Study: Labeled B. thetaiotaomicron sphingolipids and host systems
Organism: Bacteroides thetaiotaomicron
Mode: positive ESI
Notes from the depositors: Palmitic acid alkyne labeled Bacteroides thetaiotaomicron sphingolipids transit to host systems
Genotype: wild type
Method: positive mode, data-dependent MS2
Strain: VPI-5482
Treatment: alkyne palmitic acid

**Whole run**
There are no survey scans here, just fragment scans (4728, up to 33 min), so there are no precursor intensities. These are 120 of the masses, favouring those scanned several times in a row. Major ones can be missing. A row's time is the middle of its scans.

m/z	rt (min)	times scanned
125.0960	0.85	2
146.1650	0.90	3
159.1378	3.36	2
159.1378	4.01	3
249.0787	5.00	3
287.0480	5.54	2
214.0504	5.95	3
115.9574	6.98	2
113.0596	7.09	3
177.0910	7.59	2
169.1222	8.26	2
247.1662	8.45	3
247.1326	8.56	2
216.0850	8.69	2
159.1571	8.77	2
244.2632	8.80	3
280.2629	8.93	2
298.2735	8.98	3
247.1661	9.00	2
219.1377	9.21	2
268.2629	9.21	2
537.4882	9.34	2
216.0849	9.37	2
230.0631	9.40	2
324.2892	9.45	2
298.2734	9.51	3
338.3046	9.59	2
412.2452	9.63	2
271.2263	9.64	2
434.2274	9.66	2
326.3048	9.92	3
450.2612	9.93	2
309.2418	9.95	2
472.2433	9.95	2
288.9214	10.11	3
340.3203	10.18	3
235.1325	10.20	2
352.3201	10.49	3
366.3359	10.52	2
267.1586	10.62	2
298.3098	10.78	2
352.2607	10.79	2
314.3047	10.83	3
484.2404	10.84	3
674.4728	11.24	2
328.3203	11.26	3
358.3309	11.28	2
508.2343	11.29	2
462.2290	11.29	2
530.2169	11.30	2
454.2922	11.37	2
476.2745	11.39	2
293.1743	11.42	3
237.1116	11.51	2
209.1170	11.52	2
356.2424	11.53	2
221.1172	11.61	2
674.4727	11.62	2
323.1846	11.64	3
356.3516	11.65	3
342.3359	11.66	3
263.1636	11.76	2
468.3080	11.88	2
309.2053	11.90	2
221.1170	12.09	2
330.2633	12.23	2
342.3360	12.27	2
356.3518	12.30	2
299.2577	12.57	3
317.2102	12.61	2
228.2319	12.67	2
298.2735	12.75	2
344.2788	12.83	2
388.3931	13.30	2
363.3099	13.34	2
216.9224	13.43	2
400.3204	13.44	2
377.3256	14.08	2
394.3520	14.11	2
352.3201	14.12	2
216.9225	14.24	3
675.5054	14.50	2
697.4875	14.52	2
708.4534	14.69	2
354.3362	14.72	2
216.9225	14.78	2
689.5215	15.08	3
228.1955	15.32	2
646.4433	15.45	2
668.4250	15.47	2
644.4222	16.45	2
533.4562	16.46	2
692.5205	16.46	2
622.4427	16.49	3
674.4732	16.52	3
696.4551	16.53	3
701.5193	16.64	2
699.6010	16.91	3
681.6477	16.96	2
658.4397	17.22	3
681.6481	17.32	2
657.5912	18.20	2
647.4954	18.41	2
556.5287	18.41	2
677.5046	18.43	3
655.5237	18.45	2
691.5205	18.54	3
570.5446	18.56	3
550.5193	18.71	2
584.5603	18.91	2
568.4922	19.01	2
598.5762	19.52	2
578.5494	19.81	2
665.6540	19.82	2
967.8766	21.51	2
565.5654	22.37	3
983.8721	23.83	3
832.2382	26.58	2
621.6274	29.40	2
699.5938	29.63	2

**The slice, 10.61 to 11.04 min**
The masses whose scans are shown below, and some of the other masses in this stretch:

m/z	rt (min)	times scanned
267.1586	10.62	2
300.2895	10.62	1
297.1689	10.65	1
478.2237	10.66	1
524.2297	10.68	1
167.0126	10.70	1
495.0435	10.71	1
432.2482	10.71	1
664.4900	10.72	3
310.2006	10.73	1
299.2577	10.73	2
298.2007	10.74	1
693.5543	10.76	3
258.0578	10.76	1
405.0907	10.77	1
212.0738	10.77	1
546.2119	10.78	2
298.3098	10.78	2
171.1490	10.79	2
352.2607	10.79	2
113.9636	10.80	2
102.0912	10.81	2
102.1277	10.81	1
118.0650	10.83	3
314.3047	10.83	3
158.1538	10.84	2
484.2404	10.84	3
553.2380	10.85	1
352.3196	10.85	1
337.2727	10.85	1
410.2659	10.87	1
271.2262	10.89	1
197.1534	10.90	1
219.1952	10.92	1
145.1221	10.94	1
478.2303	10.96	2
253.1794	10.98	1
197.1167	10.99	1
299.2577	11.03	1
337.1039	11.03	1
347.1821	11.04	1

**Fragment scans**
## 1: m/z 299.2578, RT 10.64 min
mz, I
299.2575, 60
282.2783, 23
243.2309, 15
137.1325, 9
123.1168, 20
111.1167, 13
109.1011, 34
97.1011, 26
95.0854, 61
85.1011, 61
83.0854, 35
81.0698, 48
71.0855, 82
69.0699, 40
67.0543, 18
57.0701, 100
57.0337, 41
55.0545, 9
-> Ion formula C18H35O3+; adduct and structure open. (p = 1.00). Class: Glycerolipids.
Fragment ions: 55.0545 C4H7+ | 57.0337 C3H5O+ | 57.0701 C4H9+ | 67.0543 C5H7+ | 69.0699 C5H9+ | 71.0855 C5H11+ | 81.0698 C6H9+ | 83.0854 C6H11+ | 85.1011 C6H13+ | 95.0854 C7H11+ | 97.1011 C7H13+ | 109.1011 C8H13+ (C10H22O3 lost) | 111.1167 C8H15+ (C10H20O3 lost) | 123.1168 C9H15+ (C9H20O3 lost) | 137.1325 C10H17+ (C8H18O3 lost) | 243.2309 C15H31O2+ (C3H4O lost) | 299.2575 C18H35O3+ precursor

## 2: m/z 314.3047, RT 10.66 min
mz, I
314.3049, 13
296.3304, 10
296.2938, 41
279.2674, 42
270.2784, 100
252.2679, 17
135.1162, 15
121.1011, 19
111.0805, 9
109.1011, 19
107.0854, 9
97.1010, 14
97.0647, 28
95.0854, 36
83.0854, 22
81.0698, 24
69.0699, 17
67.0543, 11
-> Ion formula C19H40NO2+; adduct and structure open. (p = 0.99).
Fragment ions: 67.0543 C5H7+ | 69.0699 C5H9+ | 81.0698 C6H9+ | 83.0854 C6H11+ | 95.0854 C7H11+ | 97.0647 C6H9O+ | 97.1010 C7H13+ | 107.0854 C8H11+ | 109.1011 C8H13+ | 111.0805 C7H11O+ | 121.1011 C9H13+ | 135.1162 C10H15+ | 252.2679 C17H34N+ (C2H6O2 lost) | 270.2784 C17H36NO+ (C2H4O lost) | 279.2674 C19H35O+ (H2O + NH3 lost) | 296.2938 C19H38NO+ (H2O lost) | 314.3049 C19H40NO2+ precursor

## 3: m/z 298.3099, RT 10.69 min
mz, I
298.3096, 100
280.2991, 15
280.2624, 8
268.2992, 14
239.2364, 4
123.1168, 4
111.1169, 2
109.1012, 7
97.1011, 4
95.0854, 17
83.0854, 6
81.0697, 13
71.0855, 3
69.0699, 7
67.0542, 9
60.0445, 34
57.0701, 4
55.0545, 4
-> Ion formula C19H40NO+; adduct and structure open. (p = 1.00).
Fragment ions: 55.0545 C4H7+ | 57.0701 C4H9+ | 60.0445 C2H6NO+ | 67.0542 C5H7+ | 69.0699 C5H9+ | 71.0855 C5H11+ | 81.0697 C6H9+ | 83.0854 C6H11+ | 95.0854 C7H11+ | 97.1011 C7H13+ | 109.1012 C8H13+ | 111.1169 C8H15+ (C11H25NO lost) | 123.1168 C9H15+ | 239.2364 C16H31O+ (C3H9N lost) | 268.2992 C18H38N+ (CH2O lost) | 280.2991 C19H38N+ (H2O lost) | 298.3096 C19H40NO+ precursor

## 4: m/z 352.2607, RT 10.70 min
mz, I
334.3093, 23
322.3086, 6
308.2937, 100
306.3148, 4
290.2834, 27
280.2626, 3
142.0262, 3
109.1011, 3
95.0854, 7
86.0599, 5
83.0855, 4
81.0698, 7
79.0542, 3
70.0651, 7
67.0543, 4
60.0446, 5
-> Tentative composition C19H39KNO2+. Another ion of the same compound would help confirm this. Some main peaks are unassigned, so the spectrum may be mixed.

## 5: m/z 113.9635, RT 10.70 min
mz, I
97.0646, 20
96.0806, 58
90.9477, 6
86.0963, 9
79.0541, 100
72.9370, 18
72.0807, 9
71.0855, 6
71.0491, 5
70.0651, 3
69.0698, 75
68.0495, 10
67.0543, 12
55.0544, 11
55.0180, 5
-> No confident formula. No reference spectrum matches.

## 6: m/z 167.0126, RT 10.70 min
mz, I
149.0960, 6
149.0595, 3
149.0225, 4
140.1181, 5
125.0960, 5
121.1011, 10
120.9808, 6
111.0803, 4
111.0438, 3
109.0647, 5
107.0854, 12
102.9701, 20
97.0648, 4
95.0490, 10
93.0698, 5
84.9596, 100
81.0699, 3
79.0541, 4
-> Reads as calcium adduct ion (CaC5H7N2O2+). (p = 0.54)

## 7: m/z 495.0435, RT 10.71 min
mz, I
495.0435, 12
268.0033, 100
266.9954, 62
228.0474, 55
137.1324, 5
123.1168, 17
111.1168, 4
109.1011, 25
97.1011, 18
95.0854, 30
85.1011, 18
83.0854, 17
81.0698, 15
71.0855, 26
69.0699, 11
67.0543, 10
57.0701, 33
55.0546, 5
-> Small ions: 137.1324 C10H17+, 123.1168 C9H15+, 109.1011 C8H13+, 97.1011 C7H13+, 95.0854 C7H11+, 85.1011 C6H13+, 83.0854 C6H11+, 81.0698 C6H9+, 71.0855 C5H11+, 69.0699 C5H9+, 67.0543 C5H7+, 57.0701 C4H9+. Tentative formulas, best first: C17H19O15S+, score 0.09. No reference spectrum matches.

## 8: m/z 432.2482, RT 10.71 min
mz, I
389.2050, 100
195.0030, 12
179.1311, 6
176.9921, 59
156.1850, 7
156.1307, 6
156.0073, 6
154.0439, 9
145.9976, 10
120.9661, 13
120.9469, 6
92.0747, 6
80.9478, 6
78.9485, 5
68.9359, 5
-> Ion formula C19H40NNaO6P+; adduct and structure open. (p = 0.98). Class: Glycerophospholipids.
Fragment ions: 145.9976 C2H6NNaO3P+ | 176.9921 C3H7NaO5P+ | 195.0030 C3H9NaO6P+ | 389.2050 C17H35NaO6P+ (C2H5N lost)

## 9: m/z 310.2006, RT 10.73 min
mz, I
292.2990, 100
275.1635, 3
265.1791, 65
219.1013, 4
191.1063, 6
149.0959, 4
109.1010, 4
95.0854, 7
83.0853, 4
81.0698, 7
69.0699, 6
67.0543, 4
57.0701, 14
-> Mass differences fit CH3NO to 265.1791. Small ions: 95.0854 C7H11+, 81.0698 C6H9+, 69.0699 C5H9+, 57.0701 C4H9+. No confident formula. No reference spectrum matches.

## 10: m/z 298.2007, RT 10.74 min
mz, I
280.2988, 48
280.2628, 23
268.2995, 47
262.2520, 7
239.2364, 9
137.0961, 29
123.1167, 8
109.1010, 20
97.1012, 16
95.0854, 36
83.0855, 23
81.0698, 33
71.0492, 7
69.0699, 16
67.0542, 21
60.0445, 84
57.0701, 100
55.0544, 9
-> Tentative composition C16H28NO4+. (p = 0.83).
Fragment ions: 55.0544 C4H7+ | 57.0701 C4H9+ | 60.0445 C2H6NO+ | 67.0542 C5H7+ | 69.0699 C5H9+ | 71.0492 C4H7O+ | 81.0698 C6H9+ | 83.0855 C6H11+ | 95.0854 C7H11+ | 97.1012 C7H13+ | 109.1010 C8H13+ (C8H15NO4 lost) | 123.1167 C9H15+ (C7H13NO4 lost) | 137.0961 C9H13O+ (C7H15NO3 lost)

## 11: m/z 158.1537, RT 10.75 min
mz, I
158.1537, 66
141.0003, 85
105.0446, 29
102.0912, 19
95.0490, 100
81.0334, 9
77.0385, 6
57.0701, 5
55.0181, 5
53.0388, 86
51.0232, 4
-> Ion C9H20NO+, likely [M+H]+ of C9H19NO; structure open. Some main peaks are unassigned, so the spectrum may be mixed.

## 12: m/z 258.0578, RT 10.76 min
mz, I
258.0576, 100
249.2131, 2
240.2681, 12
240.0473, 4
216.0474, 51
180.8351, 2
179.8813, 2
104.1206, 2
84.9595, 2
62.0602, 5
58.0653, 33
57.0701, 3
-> Mass differences fit C2H2O to 216.0474. Tentative formulas, best first: C14H12NO2S+, score 0.78; C8H13NNaO7+, score 0.21. Top candidate: [M+H]+ of C14H11NO2S. Under C14H12NO2S+: assigned product ions: 240.0473 C14H10NOS+, 216.0474 C12H10NOS+. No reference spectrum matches.

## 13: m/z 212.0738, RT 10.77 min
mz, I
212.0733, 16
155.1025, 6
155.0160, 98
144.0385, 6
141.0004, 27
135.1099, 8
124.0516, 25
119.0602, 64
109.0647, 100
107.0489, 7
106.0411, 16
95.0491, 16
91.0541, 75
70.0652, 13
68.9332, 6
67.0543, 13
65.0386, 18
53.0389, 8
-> Ion formula C10H14NO2S+; adduct and structure open. (p = 0.99). Class: Benzene and substituted derivatives.
Fragment ions: 53.0389 C4H5+ (C6H9NO2S lost) | 65.0386 C5H5+ (C5H9NO2S lost) | 67.0543 C5H7+ (C5H7NO2S lost) | 70.0652 C4H8N+ (C6H6O2S lost) | 91.0541 C7H7+ (C3H7NO2S lost) | 95.0491 C6H7O+ (C4H7NOS lost) | 106.0411 C7H6O+• | 107.0489 C7H7O+ (C3H7NOS lost) | 109.0647 C7H9O+ (C3H5NOS lost) | 124.0516 C7H8O2+• | 141.0004 C6H5O2S+ (C4H9N lost) | 155.0160 C7H7O2S+ (C3H7N lost) | 212.0733 C10H14NO2S+ precursor

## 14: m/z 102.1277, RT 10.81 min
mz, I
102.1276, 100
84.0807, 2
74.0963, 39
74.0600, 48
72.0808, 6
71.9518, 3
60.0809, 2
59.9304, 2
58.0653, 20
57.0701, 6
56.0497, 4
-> Ion formula C6H16N+; adduct and structure open. (p = 1.00). Class: Organonitrogen compounds.
Fragment ions: 57.0701 C4H9+ (C2H7N lost) | 58.0653 C3H8N+ (C3H8 lost) | 60.0809 C3H10N+ (C3H6 lost) | 72.0808 C4H10N+ (C2H6 lost) | 74.0963 C4H12N+ (C2H4 lost) | 102.1276 C6H16N+ precursor

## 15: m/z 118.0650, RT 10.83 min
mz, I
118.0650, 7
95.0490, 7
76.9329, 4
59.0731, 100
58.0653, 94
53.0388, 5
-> Ion formula C8H8N+; adduct and structure open.

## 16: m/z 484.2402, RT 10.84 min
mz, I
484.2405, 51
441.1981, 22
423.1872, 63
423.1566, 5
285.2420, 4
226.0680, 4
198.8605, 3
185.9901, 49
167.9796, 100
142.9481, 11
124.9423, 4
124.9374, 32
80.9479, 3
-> Tentative formulas, best first: C21H44NO5P2S+, score 0.10. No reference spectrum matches.

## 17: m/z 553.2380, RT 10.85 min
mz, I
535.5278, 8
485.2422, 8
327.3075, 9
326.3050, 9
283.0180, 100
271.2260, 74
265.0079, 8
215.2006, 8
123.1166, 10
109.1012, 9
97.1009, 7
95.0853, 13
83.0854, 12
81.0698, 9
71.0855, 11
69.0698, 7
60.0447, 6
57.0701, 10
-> Small ions: 123.1166 C9H15+, 109.1012 C8H13+, 97.1009 C7H13+, 95.0853 C7H11+, 83.0854 C6H11+, 81.0698 C6H9+, 71.0855 C5H11+, 69.0698 C5H9+, 60.0447 C2H6NO+, 57.0701 C4H9+. No confident formula. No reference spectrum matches.

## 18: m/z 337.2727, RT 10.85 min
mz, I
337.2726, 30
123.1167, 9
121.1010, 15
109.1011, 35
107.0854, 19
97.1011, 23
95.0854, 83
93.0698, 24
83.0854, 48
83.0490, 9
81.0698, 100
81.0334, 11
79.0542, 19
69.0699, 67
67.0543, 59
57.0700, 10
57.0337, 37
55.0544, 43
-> Ion formula C21H37O3+; adduct and structure open. May be an in-source fragment. (p = 1.00).
Fragment ions: 55.0544 C4H7+ | 57.0337 C3H5O+ | 57.0700 C4H9+ | 67.0543 C5H7+ | 69.0699 C5H9+ | 79.0542 C6H7+ | 81.0334 C5H5O+ | 81.0698 C6H9+ | 83.0490 C5H7O+ | 83.0854 C6H11+ | 93.0698 C7H9+ | 95.0854 C7H11+ | 97.1011 C7H13+ | 107.0854 C8H11+ | 109.1011 C8H13+ | 121.1010 C9H13+ | 123.1167 C9H15+ | 337.2726 C21H37O3+ precursor

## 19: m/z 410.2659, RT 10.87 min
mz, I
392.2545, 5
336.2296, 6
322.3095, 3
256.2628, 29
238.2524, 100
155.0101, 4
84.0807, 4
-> [M+H]+ of LPE O-14:1, C19H40NO6P. (p = 0.93).
Fragment ions: 84.0807 C5H10N+ | 155.0101 C3H8O5P+ | 238.2524 C16H32N+ (C3H9O6P lost) | 256.2628 C16H34NO+ (C3H7O5P lost) | 336.2296 C16H35NO4P+ (C3H6O2 lost) | 392.2545 C19H39NO5P+ (H2O lost)

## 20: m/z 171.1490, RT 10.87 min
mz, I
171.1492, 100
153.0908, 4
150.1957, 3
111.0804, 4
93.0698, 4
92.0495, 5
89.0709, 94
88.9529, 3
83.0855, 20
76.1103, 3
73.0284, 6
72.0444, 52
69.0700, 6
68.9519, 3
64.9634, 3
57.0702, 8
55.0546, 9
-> Ion C9H19N2O+, likely [M+H]+ of C9H18N2O; structure open. (p = 0.94).
Candidates for C9H18N2O [M+H]+, with the chance of each: 3-Cyclohexyl-1,1-dimethylurea, CN(C)C(=O)NC1CCCCC1 (0.35) | none of these (0.65)
Fragment ions: 55.0546 C4H7+ (C5H12N2O lost) | 57.0702 C4H9+ (C5H10N2O lost) | 69.0700 C5H9+ (C4H10N2O lost) | 72.0444 C3H6NO+ (C6H13N lost) | 83.0855 C6H11+ (C3H8N2O lost) | 89.0709 C3H9N2O+ (C6H10 lost) | 92.0495 C6H6N+ | 93.0698 C7H9+ | 111.0804 C7H11O+ (C2H8N2 lost) | 171.1492 C9H19N2O+ precursor

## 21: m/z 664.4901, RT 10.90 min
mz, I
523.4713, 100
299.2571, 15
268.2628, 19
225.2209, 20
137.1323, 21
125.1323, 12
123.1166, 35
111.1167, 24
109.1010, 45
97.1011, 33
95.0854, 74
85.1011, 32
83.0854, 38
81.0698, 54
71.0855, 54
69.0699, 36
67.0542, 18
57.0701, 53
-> Level 3: PE 30:0 | C35H70NO8P | [M+H]+.
Fragment ions: 57.0701 C4H9+ | 67.0542 C5H7+ | 69.0699 C5H9+ | 71.0855 C5H11+ | 81.0698 C6H9+ | 83.0854 C6H11+ | 85.1011 C6H13+ | 95.0854 C7H11+ | 97.1011 C7H13+ | 109.1010 C8H13+ | 111.1167 C8H15+ | 123.1166 C9H15+ | 125.1323 C9H17+ | 137.1323 C10H17+ | 225.2209 C15H29O+ | 268.2628 C17H34NO+ | 299.2571 C18H35O3+ | 523.4713 C33H63O4+ (C2H8NO4P lost)

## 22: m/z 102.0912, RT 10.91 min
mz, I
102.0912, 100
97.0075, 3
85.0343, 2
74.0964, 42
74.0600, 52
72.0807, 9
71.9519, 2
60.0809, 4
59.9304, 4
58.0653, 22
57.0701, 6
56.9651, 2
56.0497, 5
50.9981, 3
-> Ion formula C5H12NO+; adduct and structure open. May be an in-source fragment. (p = 1.00).
Fragment ions: 56.0497 C3H6N+ (C2H6O lost) | 57.0701 C4H9+ (CH3NO lost) | 58.0653 C3H8N+ (C2H4O lost) | 60.0809 C3H10N+ (C2H2O lost) | 72.0807 C4H10N+ (CH2O lost) | 74.0600 C3H8NO+ (C2H4 lost) | 74.0964 C4H12N+ (CO lost) | 102.0912 C5H12NO+ precursor

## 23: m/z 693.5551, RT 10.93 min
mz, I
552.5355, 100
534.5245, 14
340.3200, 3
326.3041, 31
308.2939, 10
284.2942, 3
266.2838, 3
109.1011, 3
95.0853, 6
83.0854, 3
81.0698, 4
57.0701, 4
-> Ion C37H78N2O7P+, likely [M+H]+ of C37H77N2O7P; structure open. (p = 0.97). Class: Organic phosphoric acids and derivatives.
Fragment ions: 81.0698 C6H9+ | 95.0853 C7H11+ | 308.2939 C20H38NO+ | 326.3041 C20H40NO2+ | 534.5245 C35H68NO2+ | 552.5355 C35H70NO3+ (C2H8NO4P lost)

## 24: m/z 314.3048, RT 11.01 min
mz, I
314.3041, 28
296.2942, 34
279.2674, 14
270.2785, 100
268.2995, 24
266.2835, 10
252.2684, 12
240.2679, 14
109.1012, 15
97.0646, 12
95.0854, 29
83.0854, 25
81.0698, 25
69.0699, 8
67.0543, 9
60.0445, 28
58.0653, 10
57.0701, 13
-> Ion formula C19H40NO2+; adduct and structure open. (p = 0.99).
Fragment ions: 57.0701 C4H9+ | 58.0653 C3H8N+ | 60.0445 C2H6NO+ | 67.0543 C5H7+ | 69.0699 C5H9+ | 81.0698 C6H9+ | 83.0854 C6H11+ | 95.0854 C7H11+ | 97.0646 C6H9O+ | 109.1012 C8H13+ | 240.2679 C16H34N+ (C3H6O2 lost) | 252.2684 C17H34N+ (C2H6O2 lost) | 266.2835 C18H36N+ (CH4O2 lost) | 268.2995 C18H38N+ (CH2O2 lost) | 270.2785 C17H36NO+ (C2H4O lost) | 279.2674 C19H35O+ (H2O + NH3 lost) | 296.2942 C19H38NO+ (H2O lost) | 314.3041 C19H40NO2+ precursor

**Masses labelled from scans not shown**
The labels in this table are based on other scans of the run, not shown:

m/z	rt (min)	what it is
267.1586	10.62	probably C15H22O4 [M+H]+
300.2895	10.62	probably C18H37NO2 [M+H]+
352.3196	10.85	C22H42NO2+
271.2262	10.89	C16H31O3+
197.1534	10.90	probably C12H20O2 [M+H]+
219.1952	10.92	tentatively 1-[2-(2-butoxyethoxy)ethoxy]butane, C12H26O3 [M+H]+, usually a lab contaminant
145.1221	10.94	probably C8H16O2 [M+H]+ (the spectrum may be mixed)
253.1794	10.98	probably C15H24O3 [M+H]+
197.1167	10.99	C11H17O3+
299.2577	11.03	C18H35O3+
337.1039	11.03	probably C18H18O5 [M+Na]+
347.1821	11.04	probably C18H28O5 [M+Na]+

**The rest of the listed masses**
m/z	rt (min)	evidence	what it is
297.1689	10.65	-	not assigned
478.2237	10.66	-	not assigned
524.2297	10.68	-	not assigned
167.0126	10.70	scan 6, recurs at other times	probably a calcium adduct ion (perhaps background, or a peak's tail)
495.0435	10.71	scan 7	not assigned
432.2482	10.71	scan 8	C19H40NNaO6P+
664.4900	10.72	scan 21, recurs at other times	PE 30:0, C35H70NO8P [M+H]+ (perhaps background, or a peak's tail)
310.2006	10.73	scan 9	not assigned
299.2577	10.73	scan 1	C18H35O3+
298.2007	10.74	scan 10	tentatively C16H28NO4+
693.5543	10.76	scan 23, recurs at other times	probably C37H77N2O7P [M+H]+ (perhaps background, or a peak's tail)
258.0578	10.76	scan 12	not assigned
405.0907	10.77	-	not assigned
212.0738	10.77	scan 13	C10H14NO2S+
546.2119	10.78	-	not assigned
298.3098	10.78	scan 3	C19H40NO+
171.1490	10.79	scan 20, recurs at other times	probably C9H18N2O [M+H]+ (perhaps background, or a peak's tail)
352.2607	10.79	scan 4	tentatively C19H39KNO2+ (the spectrum may be mixed)
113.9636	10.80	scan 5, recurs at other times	not assigned (perhaps background, or a peak's tail)
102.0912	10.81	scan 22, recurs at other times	C5H12NO+ (perhaps background, or a peak's tail)
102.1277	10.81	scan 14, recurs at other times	C6H16N+ (perhaps background, or a peak's tail)
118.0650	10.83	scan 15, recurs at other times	probably C8H8N+ (perhaps background, or a peak's tail)
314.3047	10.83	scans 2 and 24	C19H40NO2+
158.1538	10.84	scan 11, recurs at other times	probably C9H19NO [M+H]+ (the spectrum may be mixed) (perhaps background, or a peak's tail)
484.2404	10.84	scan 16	not assigned
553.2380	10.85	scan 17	not assigned
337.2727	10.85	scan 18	C21H37O3+
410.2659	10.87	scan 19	LPE O-14:1, C19H40NO6P [M+H]+
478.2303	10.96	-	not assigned